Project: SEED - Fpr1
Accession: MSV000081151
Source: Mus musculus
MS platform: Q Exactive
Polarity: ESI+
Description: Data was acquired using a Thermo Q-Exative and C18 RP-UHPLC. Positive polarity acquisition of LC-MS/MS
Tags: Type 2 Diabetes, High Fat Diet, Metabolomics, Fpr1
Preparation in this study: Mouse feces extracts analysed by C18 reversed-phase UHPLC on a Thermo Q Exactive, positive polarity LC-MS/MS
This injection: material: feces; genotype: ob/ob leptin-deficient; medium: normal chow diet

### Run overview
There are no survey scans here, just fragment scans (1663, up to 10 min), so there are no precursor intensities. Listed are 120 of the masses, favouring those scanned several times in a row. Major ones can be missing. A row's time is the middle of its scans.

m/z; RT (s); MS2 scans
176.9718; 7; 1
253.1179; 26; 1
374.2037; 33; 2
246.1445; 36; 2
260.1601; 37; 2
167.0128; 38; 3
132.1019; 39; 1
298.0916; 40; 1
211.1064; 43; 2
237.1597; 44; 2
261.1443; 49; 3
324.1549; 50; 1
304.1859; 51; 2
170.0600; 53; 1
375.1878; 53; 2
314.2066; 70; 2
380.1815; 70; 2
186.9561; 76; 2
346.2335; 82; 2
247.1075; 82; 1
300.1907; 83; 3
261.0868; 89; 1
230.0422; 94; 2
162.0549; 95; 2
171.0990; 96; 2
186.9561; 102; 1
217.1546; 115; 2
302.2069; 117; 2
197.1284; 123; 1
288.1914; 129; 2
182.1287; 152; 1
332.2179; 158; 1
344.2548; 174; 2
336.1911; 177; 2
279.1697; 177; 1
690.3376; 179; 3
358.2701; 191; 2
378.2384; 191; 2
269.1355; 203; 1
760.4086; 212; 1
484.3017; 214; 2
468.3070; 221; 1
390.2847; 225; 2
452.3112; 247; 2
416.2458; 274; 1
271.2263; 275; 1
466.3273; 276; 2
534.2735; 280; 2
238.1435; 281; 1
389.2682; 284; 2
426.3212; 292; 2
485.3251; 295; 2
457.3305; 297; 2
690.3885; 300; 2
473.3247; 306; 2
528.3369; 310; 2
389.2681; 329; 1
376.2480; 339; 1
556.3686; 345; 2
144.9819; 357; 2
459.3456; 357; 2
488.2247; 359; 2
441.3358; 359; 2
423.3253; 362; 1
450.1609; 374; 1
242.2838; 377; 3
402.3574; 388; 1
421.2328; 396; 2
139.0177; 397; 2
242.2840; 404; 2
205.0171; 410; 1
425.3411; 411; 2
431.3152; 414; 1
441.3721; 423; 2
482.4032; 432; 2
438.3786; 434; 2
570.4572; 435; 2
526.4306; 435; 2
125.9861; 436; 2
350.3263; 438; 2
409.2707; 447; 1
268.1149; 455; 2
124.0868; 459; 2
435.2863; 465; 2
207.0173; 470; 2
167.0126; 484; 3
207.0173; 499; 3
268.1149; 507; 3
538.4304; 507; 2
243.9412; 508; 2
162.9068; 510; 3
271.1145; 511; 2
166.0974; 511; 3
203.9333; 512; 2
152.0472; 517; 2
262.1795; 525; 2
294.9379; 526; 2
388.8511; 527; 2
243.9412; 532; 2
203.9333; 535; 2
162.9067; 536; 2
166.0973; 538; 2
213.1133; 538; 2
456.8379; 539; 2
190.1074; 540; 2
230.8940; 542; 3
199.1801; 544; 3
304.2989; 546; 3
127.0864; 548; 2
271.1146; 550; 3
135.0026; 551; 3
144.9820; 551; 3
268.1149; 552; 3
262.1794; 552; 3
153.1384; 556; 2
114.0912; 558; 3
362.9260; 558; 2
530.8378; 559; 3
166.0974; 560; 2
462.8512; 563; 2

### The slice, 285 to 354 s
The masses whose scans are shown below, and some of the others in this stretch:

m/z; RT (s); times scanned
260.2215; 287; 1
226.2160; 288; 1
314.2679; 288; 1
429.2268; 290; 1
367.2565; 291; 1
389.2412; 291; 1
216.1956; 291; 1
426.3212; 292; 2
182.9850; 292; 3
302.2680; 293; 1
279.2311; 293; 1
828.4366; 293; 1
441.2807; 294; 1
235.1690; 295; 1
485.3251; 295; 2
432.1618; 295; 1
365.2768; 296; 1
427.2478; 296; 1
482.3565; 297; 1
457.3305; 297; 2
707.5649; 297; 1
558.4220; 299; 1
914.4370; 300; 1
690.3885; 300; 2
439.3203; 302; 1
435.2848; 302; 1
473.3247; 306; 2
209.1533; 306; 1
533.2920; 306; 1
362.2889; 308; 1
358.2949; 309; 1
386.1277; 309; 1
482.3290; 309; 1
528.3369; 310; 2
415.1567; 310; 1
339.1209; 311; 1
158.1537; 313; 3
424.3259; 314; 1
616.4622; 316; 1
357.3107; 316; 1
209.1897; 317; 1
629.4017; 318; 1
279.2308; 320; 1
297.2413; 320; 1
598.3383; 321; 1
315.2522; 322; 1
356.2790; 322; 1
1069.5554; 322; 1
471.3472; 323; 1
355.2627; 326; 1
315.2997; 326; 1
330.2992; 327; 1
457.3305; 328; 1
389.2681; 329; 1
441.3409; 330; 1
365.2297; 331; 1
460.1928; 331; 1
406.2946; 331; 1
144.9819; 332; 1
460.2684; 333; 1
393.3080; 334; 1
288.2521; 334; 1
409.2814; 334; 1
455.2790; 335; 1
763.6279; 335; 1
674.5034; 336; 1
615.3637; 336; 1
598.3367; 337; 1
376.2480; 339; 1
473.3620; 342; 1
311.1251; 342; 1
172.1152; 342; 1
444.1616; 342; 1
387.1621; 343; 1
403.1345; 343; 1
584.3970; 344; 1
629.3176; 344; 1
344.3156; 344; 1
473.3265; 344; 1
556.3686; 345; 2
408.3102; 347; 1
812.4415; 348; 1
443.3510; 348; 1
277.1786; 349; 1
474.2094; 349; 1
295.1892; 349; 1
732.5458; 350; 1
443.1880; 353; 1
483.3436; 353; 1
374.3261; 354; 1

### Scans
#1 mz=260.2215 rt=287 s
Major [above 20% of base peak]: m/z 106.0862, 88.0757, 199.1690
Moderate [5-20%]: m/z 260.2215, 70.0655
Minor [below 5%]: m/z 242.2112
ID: [M+H]+ of C14H29NO3, probably N,N-bis(2-hydroxyethyl)decanamide, CCCCCCCCCC(=O)N(CCO)CCO.
Candidates for C14H29NO3 [M+H]+, with the chance of each: N,N-bis(2-hydroxyethyl)decanamide, CCCCCCCCCC(=O)N(CCO)CCO 0.77; not listed 0.23
Assigned peaks: 70.0655 C4H8N+ (loss of C10H22O3); 88.0757 C4H10NO+ (loss of C10H20O2); 106.0862 C4H12NO2+ (loss of C10H18O); 199.1690 C12H23O2+ (loss of C2H7NO); 242.2112 C14H28NO2+ (loss of H2O); 260.2215 precursor

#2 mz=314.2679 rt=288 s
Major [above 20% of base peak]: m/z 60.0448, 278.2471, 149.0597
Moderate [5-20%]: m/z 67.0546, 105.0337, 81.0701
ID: Ion C18H36NO3+, likely [M+H]+ of C18H35NO3; structure open.
Candidates for C18H35NO3 [M+H]+, with the chance of each: Prosopinine, CCC(=O)CCCCCCCCCC1CCC(O)C(CO)N1 0.09; 12-[5-hydroxy-6-(hydroxymethyl)piperidin-2-yl]dodecan-2-one, CC(=O)CCCCCCCCCCC1CCC(O)C(CO)N1 0.07; 12-[5-hydroxy-6-(hydroxymethyl)piperidin-2-yl]dodecan-6-one, CCCCCC(=O)CCCCCCC1CCC(O)C(CO)N1 0.05; not listed 0.79
Assigned peaks: 60.0448 C2H6NO+; 67.0546 C5H7+; 81.0701 C6H9+; 105.0337 C7H5O+; 278.2471 C18H32NO+ (loss of 2 H2O)

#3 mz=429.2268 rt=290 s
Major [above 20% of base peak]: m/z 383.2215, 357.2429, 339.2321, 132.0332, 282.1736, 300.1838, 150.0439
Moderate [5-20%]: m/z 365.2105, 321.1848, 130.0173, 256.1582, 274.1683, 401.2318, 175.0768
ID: Mass differences fit CH2O2 to 383.2215, CH2O2 + H2O to 365.2105, C5H7NO3 to 300.1838. No formula scored well. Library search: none.

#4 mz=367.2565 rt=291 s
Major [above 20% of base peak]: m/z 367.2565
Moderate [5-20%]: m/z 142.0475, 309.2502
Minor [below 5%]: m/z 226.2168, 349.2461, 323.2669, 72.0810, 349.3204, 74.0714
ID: Likely CCCCCCCCCCCC(=O)NCCN(CCO)CC(=O)O or a close isomer (C18H36N2O4, [M+Na]+).
Assigned peaks: 72.0810 C4H10N+; 142.0475 C4H9NNaO3+; 226.2168 C14H28NO+ (loss of C4H8NNaO3); 309.2502 C16H34N2NaO2+ (loss of C2H2O2); 323.2669 C17H36N2NaO2+ (loss of CO2); 349.2461 C18H34N2NaO3+ (loss of H2O); 367.2565 precursor

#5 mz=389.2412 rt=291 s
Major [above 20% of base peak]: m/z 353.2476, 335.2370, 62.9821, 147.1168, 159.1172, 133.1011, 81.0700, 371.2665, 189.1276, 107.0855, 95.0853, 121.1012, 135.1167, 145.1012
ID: Small ions: 159.1172 C12H15+, 147.1168 C11H15+, 145.1012 C11H13+, 135.1167 C10H15+, 133.1011 C10H13+, 121.1012 C9H13+, 107.0855 C8H11+, 95.0853 C7H11+, 81.0700 C6H9+. No formula scored well. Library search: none.

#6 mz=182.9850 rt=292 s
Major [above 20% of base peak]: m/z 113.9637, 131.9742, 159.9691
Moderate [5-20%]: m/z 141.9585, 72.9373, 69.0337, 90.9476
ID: Reads as inorganic or metal-containing ion.

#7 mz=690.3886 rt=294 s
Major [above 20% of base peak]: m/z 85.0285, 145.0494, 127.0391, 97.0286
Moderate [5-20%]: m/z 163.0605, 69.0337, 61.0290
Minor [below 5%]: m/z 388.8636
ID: Tentatively CCCCCCCCCCCCOC1OC(CO)C(OC2OC(CO)C(OC3OC(CO)C(O)C(O)C3O)C(O)C2O)C(O)C1O or a related isomer (C30H56O16, [M+NH4]+).
Candidates for C30H56O16 [M+NH4]+, with the chance of each: CCCCCCCCCCCCOC1OC(CO)C(OC2OC(CO)C(OC3OC(CO)C(O)C(O)C3O)C(O)C2O)C(O)C1O 0.19; CCCCCCCCCCCCOC1OC(CO)C(O)C(OC2OC(CO)C(O)C(OC3OC(CO)C(O)C(O)C3O)C2O)C1O 0.06; not listed 0.75
Assigned peaks: 61.0290 C2H5O2+; 69.0337 C4H5O+; 85.0285 C4H5O2+; 97.0286 C5H5O2+; 127.0391 C6H7O3+; 145.0494 C6H9O4+; 163.0605 C6H11O5+

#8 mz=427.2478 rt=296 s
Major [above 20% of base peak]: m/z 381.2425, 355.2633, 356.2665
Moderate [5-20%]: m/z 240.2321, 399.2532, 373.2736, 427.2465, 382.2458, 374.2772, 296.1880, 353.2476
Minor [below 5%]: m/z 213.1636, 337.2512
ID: Mass differences fit CO to 399.2532, CH2O2 to 381.2425. No formula scored well. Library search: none.

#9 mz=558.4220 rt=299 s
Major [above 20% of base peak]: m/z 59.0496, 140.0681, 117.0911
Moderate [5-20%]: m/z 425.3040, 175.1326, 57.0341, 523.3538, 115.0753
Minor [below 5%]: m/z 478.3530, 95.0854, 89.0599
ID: [M+NH4]+ of C27H56O10, probably PPG (9), CC(O)COC(C)COC(C)COC(C)COC(C)COC(C)COC(C)COC(C)COC(C)CO. Class: Organooxygen compounds.
Candidates for C27H56O10 [M+NH4]+, with the chance of each: PPG (9), CC(O)COC(C)COC(C)COC(C)COC(C)COC(C)COC(C)COC(C)COC(C)CO 0.90; not listed 0.10
Assigned peaks: 57.0341 C3H5O+; 59.0496 C3H7O+; 89.0599 C4H9O2+; 95.0854 C7H11+; 115.0753 C6H11O2+; 117.0911 C6H13O2+; 175.1326 C9H19O3+

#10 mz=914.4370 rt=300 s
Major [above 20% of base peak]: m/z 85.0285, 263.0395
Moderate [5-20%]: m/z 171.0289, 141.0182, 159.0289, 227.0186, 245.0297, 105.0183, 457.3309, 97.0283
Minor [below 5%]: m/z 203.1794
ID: Best ion formula, uncertain: C44H68NO19+.
Assigned peaks: 85.0285 C4H5O2+; 97.0283 C5H5O2+; 105.0183 C3H5O4+; 141.0182 C6H5O4+; 159.0289 C6H7O5+; 171.0289 C7H7O5+; 203.1794 C15H23+; 227.0186 C9H7O7+; 245.0297 C9H9O8+; 263.0395 C9H11O9+; 457.3309 C29H45O4+

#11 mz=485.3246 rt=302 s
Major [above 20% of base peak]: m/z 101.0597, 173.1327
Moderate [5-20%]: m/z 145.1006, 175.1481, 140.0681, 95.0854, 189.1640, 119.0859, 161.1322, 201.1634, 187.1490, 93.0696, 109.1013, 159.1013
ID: Best ion formula, uncertain: C30H45O5+.
Assigned peaks: 93.0696 C7H9+; 95.0854 C7H11+; 101.0597 C5H9O2+; 109.1013 C8H13+; 119.0859 C9H11+; 145.1006 C11H13+; 159.1013 C8H15O3+; 161.1322 C12H17+; 173.1327 C13H17+; 175.1481 C13H19+; 187.1490 C14H19+; 189.1640 C14H21+; 201.1634 C15H21+

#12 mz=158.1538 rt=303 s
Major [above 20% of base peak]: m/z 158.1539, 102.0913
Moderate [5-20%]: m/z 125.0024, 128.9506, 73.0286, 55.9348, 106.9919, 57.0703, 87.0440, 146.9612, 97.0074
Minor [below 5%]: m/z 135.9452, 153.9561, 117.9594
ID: Ion C9H20NO+, likely [M+H]+ of C9H19NO; structure open.

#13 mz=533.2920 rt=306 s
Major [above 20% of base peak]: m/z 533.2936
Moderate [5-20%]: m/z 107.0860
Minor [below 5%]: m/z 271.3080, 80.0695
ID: Composition C24H46NaO11+; not identified further. Another ion of the same compound would help confirm this.

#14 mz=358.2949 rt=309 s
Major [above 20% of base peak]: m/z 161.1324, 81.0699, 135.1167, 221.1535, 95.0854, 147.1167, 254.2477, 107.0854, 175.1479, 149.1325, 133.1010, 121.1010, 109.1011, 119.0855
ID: Best ion formula, uncertain: C20H40NO4+. Another ion of the same compound would help confirm this.
Assigned peaks: 81.0699 C6H9+; 95.0854 C7H11+; 107.0854 C8H11+; 109.1011 C8H13+; 119.0855 C9H11+; 121.1010 C9H13+; 133.1010 C10H13+; 135.1167 C10H15+; 147.1167 C11H15+; 149.1325 C11H17+; 161.1324 C12H17+; 175.1479 C13H19+; 254.2477 C16H32NO+ (loss of C4H8O3)

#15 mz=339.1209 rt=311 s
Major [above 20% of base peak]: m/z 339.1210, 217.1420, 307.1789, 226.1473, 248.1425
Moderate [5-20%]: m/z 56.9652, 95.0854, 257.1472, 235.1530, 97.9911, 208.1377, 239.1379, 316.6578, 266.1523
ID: Small ions: 95.0854 C7H11+. No formula scored well. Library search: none.

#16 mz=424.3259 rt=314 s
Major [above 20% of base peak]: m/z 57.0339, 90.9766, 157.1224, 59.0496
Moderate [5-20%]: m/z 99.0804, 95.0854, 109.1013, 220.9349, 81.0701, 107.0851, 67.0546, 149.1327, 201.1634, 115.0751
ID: Ion C21H46NO7+, likely [M+NH4]+ of C21H42O7; structure open.
Candidates for C21H42O7 [M+NH4]+, with the chance of each: C=CCOCC(C)OCC(C)OCC(C)OCC(C)OCC(C)OCC(C)O 0.43; 1,5,9,13,17,21,25-heptaoxacyclooctacosane, C1COCCCOCCCOCCCOCCCOCCCOCCCOC1 0.08; not listed 0.49
Assigned peaks: 57.0339 C3H5O+; 59.0496 C3H7O+; 67.0546 C5H7+; 81.0701 C6H9+; 95.0854 C7H11+; 99.0804 C6H11O+; 107.0851 C8H11+; 109.1013 C8H13+; 115.0751 C6H11O2+; 149.1327 C11H17+; 157.1224 C9H17O2+; 201.1634 C15H21+

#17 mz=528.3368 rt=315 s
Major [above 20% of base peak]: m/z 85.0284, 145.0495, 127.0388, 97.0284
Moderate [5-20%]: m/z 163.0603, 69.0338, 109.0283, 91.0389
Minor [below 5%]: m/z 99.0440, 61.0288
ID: Level 2: C24H46O11 | [M+NH4]+ | C1(OCCCCCCCCCCCC)OC(CO)C(OC2OC(CO)C(O)C(O)C2O)C(O)C1O The spectrum does not place double bonds or branches. Belongs to Lipids and lipid-like molecules > Fatty Acyls.
Assigned peaks: 61.0288 C2H5O2+; 69.0338 C4H5O+; 85.0284 C4H5O2+; 91.0389 C3H7O3+; 97.0284 C5H5O2+; 99.0440 C5H7O2+; 109.0283 C6H5O2+; 127.0388 C6H7O3+; 145.0495 C6H9O4+; 163.0603 C6H11O5+

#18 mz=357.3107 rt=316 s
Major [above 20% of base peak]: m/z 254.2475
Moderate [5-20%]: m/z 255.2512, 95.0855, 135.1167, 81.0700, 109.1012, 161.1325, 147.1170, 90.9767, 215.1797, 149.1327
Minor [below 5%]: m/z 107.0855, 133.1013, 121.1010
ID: Likely carboxymethyl-dimethyl-[3-(tridecanoylamino)propyl]azanium, CCCCCCCCCCCCC(=O)NCCC[N+](C)(C)CC(=O)[O-] or a close isomer (C20H40N2O3, [M+H]+).
Assigned peaks: 81.0700 C6H9+; 95.0855 C7H11+; 107.0855 C8H11+; 109.1012 C8H13+; 121.1010 C9H13+; 133.1013 C10H13+; 135.1167 C10H15+; 147.1170 C11H15+; 149.1327 C11H17+; 161.1325 C12H17+; 254.2475 C16H32NO+ (loss of C4H9NO2)

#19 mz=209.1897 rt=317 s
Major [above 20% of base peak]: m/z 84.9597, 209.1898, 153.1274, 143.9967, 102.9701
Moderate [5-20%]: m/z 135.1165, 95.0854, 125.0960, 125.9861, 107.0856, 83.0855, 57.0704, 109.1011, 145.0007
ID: Composition C14H25O+; not identified further. Some main peaks are unassigned, so the spectrum may be mixed.

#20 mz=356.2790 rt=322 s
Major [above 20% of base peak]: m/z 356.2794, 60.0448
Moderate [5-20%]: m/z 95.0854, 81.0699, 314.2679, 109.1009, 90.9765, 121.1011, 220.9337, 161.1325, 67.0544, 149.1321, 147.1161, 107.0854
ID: Ion C20H38NO4+, likely [M+H]+ of C20H37NO4; structure open.
Assigned peaks: 60.0448 C2H6NO+; 67.0544 C5H7+; 81.0699 C6H9+; 95.0854 C7H11+; 107.0854 C8H11+; 109.1009 C8H13+; 121.1011 C9H13+; 147.1161 C11H15+; 149.1321 C11H17+; 161.1325 C12H17+; 314.2679 C18H36NO3+ (loss of C2H2O); 356.2794 precursor

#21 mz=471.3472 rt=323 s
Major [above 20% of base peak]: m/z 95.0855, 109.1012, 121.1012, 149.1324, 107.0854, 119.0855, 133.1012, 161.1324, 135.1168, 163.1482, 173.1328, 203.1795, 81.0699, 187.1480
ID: Ion C30H47O4+, likely [M+H]+ of C30H46O4; structure open.
Candidates for C30H46O4 [M+H]+, with the chance of each: C=C(C)C1CCC2(C(=O)O)CCC3(C)C(CCC4C5(C)CCC(=O)C(C)(C)C5C(O)CC43C)C12 0.09; C=C(C)C1CCC2(C(=O)O)CCC3(C)C(CCC4C5(C)CCC(=O)C(C)(CO)C5CCC43C)C12 0.04; not listed 0.87
Assigned peaks: 81.0699 C6H9+; 95.0855 C7H11+; 107.0854 C8H11+; 109.1012 C8H13+; 119.0855 C9H11+; 121.1012 C9H13+; 133.1012 C10H13+; 135.1168 C10H15+; 149.1324 C11H17+; 161.1324 C12H17+; 163.1482 C12H19+; 173.1328 C13H17+; 187.1480 C14H19+; 203.1795 C15H23+

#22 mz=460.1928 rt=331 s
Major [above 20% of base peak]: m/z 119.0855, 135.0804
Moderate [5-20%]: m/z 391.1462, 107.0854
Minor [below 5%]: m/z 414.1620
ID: Small ions: 135.0804 C9H11O+, 119.0855 C9H11+, 107.0854 C8H11+. Candidate ion formulas, none certain: C19H30N3O10+, score 0.18. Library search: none.

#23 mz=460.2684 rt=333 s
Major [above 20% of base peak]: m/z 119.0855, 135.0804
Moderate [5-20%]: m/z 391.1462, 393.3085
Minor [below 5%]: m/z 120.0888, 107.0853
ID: Small ions: 135.0804 C9H11O+, 119.0855 C9H11+. Candidate ion formulas, none certain: C26H38NO6+, score 0.35. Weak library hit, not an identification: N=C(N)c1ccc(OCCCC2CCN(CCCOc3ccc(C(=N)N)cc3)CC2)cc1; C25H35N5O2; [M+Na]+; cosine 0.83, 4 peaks.

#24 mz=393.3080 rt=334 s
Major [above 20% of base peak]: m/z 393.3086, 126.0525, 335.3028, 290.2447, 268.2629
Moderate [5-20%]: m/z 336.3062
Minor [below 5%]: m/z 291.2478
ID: Likely Myristamidopropyl betaine, CCCCCCCCCCCCCC(=O)NCCC[N+](C)(C)CC(=O)[O-] or a close isomer (C21H42N2O3, [M+Na]+). Class: Carboxylic acids and derivatives.
Assigned peaks: 126.0525 C4H9NNaO2+; 268.2629 C17H34NO+ (loss of C4H8NNaO2); 290.2447 C17H33NNaO+ (loss of C4H9NO2); 335.3028 C19H40N2NaO+ (loss of C2H2O2); 393.3086 precursor

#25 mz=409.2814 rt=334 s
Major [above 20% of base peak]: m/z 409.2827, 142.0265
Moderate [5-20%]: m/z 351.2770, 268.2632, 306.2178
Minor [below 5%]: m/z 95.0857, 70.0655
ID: Comes out with scan 24, and the two masses fit one molecule, C21H42N2O3, as [M+Na]+ there and [M+K]+ here. Without that clue: Best ion formula, uncertain: C24H38N2NaO2+. Another ion of the same compound would help confirm this.
Assigned peaks: 70.0655 C4H8N+; 95.0857 C7H11+; 142.0265 C7H5NNaO+; 268.2632 C17H34NO+ (loss of C7H4NNaO); 306.2178 C20H29NNa+ (loss of C4H9NO2); 351.2770 C22H36N2Na+ (loss of C2H2O2); 409.2827 precursor

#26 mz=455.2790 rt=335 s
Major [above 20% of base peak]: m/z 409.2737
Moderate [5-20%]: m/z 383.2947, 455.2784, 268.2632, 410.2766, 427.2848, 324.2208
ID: Best ion formula, uncertain: C28H39O5+.
Assigned peaks: 383.2947 C26H39O2+ (loss of C2O3); 409.2737 C27H37O3+ (loss of CH2O2); 427.2848 C27H39O4+ (loss of CO); 455.2784 precursor

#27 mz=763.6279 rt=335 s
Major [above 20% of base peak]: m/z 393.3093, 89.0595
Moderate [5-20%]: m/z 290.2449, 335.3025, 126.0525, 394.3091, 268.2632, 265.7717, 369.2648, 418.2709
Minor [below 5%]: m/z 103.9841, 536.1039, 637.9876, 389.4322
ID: Elutes with scan 24, and the two masses fit one molecule, C21H42N2O3, as [M+Na]+ there and [2M+Na]+ here. That would make the ion C42H84N4NaO6+.
Assigned peaks: 126.0525 C4H9NNaO2+; 268.2632 C17H34NO+

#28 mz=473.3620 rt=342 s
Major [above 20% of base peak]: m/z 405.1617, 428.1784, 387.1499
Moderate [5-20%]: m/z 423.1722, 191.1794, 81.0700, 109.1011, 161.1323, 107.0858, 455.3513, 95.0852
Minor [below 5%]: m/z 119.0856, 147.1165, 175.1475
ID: Ion C30H49O4+, likely [M+H]+ of C30H48O4; structure open. Some main peaks are unassigned, so the spectrum may be mixed.

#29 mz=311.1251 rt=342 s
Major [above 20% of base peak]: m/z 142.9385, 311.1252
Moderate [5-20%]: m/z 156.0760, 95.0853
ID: Small ions: 156.0760 C6H10N3O2+, 95.0853 C7H11+. No formula scored well. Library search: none.

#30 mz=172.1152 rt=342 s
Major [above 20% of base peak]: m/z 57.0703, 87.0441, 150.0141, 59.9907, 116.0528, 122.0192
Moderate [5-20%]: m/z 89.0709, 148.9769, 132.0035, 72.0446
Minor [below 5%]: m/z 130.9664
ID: Ion C9H18NS+, likely [M+H]+ of C9H17NS; structure open.
Candidates for C9H17NS [M+H]+, with the chance of each: CC(C)CCCCCN=C=S (in silico) 0.14; 1-isothiocyanatooctane, CCCCCCCCN=C=S 0.06; 1-isothiocyanato-2,4,4-trimethylpentane, CC(CN=C=S)CC(C)(C)C 0.03; not listed 0.77
Assigned peaks: 57.0703 C4H9+ (loss of C5H9NS); 59.9907 CH2NS+ (loss of C8H16); 116.0528 C5H10NS+ (loss of C4H8)

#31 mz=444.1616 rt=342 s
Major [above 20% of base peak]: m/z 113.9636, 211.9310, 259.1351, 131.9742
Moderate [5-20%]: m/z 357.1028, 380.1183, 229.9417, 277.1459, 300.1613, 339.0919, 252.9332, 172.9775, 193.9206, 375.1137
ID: Probably not a sample metabolite as such: iron adduct ion, FeC18H34N3O4S+.

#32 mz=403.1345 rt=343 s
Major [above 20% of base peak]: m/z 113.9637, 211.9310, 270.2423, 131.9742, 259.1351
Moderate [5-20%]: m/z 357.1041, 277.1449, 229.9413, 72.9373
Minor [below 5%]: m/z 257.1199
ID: Probably not a sample metabolite as such: iron adduct ion, FeC16H31N2O4S+.

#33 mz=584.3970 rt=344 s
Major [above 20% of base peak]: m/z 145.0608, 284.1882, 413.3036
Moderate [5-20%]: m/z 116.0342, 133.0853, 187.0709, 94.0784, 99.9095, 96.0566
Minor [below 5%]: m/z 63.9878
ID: Small ions: 145.0608 C5H9N2O3+, 116.0342 C4H6NO3+. No formula scored well. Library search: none.

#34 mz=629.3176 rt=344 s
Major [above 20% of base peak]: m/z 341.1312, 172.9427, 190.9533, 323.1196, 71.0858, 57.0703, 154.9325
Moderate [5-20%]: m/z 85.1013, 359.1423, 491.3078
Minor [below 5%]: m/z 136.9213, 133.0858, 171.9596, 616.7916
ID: Small ions: 85.1013 C6H13+, 71.0858 C5H11+, 57.0703 C4H9+. No formula scored well. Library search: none.

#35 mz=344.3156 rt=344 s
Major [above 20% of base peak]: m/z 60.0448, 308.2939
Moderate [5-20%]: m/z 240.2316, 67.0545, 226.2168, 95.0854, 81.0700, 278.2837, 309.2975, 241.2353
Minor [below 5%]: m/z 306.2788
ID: Ion C20H42NO3+, likely [M+H]+ of C20H41NO3; structure open.
Assigned peaks: 60.0448 C2H6NO+; 67.0545 C5H7+; 81.0700 C6H9+; 95.0854 C7H11+; 226.2168 C14H28NO+ (loss of C6H14O2); 240.2316 C15H30NO+ (loss of C5H12O2); 278.2837 C19H36N+; 308.2939 C20H38NO+ (loss of 2 H2O)

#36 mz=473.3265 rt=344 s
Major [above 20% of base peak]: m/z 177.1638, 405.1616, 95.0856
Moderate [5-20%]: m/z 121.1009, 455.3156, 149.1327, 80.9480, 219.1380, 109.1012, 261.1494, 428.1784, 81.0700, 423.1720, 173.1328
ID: Ion C29H45O5+, likely [M+H]+ of C29H44O5; structure open.
Assigned peaks: 81.0700 C6H9+; 95.0856 C7H11+; 109.1012 C8H13+; 121.1009 C9H13+; 149.1327 C11H17+; 173.1328 C13H17+; 177.1638 C13H21+; 219.1380 C14H19O2+; 261.1494 C16H21O3+; 455.3156 C29H43O4+ (loss of H2O)

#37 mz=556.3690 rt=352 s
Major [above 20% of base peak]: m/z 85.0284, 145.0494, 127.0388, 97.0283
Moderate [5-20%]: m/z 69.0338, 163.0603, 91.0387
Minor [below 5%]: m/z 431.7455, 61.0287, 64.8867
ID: Small ions: 127.0388 C6H7O3+, 97.0283 C5H5O2+, 91.0387 C3H7O3+, 85.0284 C4H5O2+, 69.0338 C4H5O+. No formula scored well. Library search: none.

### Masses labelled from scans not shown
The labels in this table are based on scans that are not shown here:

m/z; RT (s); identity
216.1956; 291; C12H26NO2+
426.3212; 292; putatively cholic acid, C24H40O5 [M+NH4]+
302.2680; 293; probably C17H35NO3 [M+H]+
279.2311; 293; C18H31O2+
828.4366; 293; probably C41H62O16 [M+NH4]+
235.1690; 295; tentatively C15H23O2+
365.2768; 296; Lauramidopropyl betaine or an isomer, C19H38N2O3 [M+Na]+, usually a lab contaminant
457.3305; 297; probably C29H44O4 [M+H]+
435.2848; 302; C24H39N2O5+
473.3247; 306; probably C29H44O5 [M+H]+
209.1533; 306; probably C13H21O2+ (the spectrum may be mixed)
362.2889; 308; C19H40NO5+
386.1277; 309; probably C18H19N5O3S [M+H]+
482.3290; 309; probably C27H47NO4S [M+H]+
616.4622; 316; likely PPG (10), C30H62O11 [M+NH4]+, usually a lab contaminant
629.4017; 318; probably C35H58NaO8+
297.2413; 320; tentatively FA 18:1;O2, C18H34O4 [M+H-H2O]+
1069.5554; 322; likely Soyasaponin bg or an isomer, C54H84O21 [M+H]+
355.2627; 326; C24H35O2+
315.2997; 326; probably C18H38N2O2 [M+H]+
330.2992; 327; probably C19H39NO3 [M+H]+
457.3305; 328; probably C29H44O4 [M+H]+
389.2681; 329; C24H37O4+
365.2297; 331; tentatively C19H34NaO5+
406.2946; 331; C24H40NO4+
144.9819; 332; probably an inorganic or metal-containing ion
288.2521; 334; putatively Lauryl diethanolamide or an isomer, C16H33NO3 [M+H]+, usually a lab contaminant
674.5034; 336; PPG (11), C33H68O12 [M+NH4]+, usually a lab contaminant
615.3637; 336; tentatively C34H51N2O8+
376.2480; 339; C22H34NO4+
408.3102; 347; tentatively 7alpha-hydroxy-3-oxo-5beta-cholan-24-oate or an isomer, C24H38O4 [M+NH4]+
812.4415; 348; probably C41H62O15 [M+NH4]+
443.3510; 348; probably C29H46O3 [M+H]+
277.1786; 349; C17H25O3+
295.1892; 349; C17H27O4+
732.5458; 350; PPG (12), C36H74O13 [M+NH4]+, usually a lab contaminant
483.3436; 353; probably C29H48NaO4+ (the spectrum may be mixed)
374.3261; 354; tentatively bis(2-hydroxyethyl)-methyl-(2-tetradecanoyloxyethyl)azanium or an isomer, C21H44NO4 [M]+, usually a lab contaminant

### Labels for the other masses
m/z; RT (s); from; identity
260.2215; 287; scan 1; likely N,N-bis(2-hydroxyethyl)decanamide, C14H29NO3 [M+H]+, usually a lab contaminant
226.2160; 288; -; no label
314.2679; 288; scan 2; probably C18H35NO3 [M+H]+
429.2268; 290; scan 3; no label
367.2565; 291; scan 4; likely CCCCCCCCCCCC(=O)NCCN(CCO)CC(=O)O or an isomer, C18H36N2O4 [M+Na]+, usually a lab contaminant
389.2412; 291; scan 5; no label
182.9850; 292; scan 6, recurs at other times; probably an inorganic or metal-containing ion (perhaps background, or a peak's tail)
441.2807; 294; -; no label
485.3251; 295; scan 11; tentatively C30H45O5+
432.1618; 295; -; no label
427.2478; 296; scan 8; no label
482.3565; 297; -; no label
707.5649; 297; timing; probably [2M+Na]+ of the molecule that gives 365.2768 (Lauramidopropyl betaine or an isomer), usually a lab contaminant
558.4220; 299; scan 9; likely PPG (9), C27H56O10 [M+NH4]+, usually a lab contaminant
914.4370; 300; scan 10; tentatively C44H68NO19+
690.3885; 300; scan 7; tentatively CCCCCCCCCCCCOC1OC(CO)C(OC2OC(CO)C(OC3OC(CO)C(O)C(O)C3O)C(O)C2O)C(O)C1O or an isomer, C30H56O16 [M+NH4]+, usually a lab contaminant
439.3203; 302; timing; probably [M+H-H2O]+ of the molecule that gives 457.3305 (C29H44O4)
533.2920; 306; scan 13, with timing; probably [M+Na]+ of the molecule that gives 528.3369 (C24H46O11), usually a lab contaminant
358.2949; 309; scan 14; tentatively C20H40NO4+
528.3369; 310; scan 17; putatively CCCCCCCCCCCCOC1OC(CO)C(OC2OC(CO)C(O)C(O)C2O)C(O)C1O or an isomer, C24H46O11 [M+NH4]+, usually a lab contaminant
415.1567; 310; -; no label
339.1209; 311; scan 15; no label
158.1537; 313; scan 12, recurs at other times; probably C9H19NO [M+H]+ (perhaps background, or a peak's tail)
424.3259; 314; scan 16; probably C21H42O7 [M+NH4]+
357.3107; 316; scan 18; likely carboxymethyl-dimethyl-[3-(tridecanoylamino)propyl]azanium or an isomer, C20H40N2O3 [M+H]+, usually a lab contaminant
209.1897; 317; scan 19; probably C14H25O+ (the spectrum may be mixed)
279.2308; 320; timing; probably [M+H-2H2O]+ of the molecule that gives 297.2413 (tentatively FA 18:1;O2)
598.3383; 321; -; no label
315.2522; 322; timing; probably [M+H]+ of the molecule that gives 297.2413 (tentatively FA 18:1;O2)
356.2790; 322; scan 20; probably C20H37NO4 [M+H]+
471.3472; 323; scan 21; probably C30H46O4 [M+H]+
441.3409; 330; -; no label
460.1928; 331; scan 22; no label
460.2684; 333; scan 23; no label
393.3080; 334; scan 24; likely Myristamidopropyl betaine or an isomer, C21H42N2O3 [M+Na]+, usually a lab contaminant
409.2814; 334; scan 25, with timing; tentatively C24H38N2NaO2+, though it may just be [M+K]+ of the molecule that gives 393.3080 (likely Myristamidopropyl betaine or an isomer), usually a lab contaminant
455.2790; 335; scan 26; tentatively C28H39O5+
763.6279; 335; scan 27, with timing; probably [2M+Na]+ of the molecule that gives 393.3080 (likely Myristamidopropyl betaine or an isomer), usually a lab contaminant
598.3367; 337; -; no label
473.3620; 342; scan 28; probably C30H48O4 [M+H]+ (the spectrum may be mixed)
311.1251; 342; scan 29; no label
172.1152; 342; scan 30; probably C9H17NS [M+H]+
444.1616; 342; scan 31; probably an iron adduct ion
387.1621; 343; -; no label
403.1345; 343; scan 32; probably an iron adduct ion
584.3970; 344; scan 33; no label
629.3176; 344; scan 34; no label
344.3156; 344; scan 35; probably C20H41NO3 [M+H]+
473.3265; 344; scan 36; probably C29H44O5 [M+H]+
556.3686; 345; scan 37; no label
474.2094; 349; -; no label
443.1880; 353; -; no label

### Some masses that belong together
- At 296 s, 2 masses probably come from one molecule, Lauramidopropyl betaine or an isomer (C19H38N2O3), usually a lab contaminant: 365.2768 [M+Na]+ and 707.5649 [2M+Na]+.
- At 297 s, 2 masses probably come from one molecule, C29H44O4: 457.3305 [M+H]+ and 439.3203 [M+H-H2O]+.
- At 310 s, 2 masses probably come from one molecule, putatively CCCCCCCCCCCCOC1OC(CO)C(OC2OC(CO)C(O)C(O)C2O)C(O)C1O or an isomer (C24H46O11), usually a lab contaminant: 528.3369 [M+NH4]+ and 533.2920 [M+Na]+.
- At 320 s, 3 masses probably come from one molecule, tentatively FA 18:1;O2 (C18H34O4): 297.2413 [M+H-H2O]+, 315.2522 [M+H]+ and 279.2308 [M+H-2H2O]+.
- At 334 s, 2 masses probably come from one molecule, likely Myristamidopropyl betaine or an isomer (C21H42N2O3), usually a lab contaminant: 393.3080 [M+Na]+ and 763.6279 [2M+Na]+.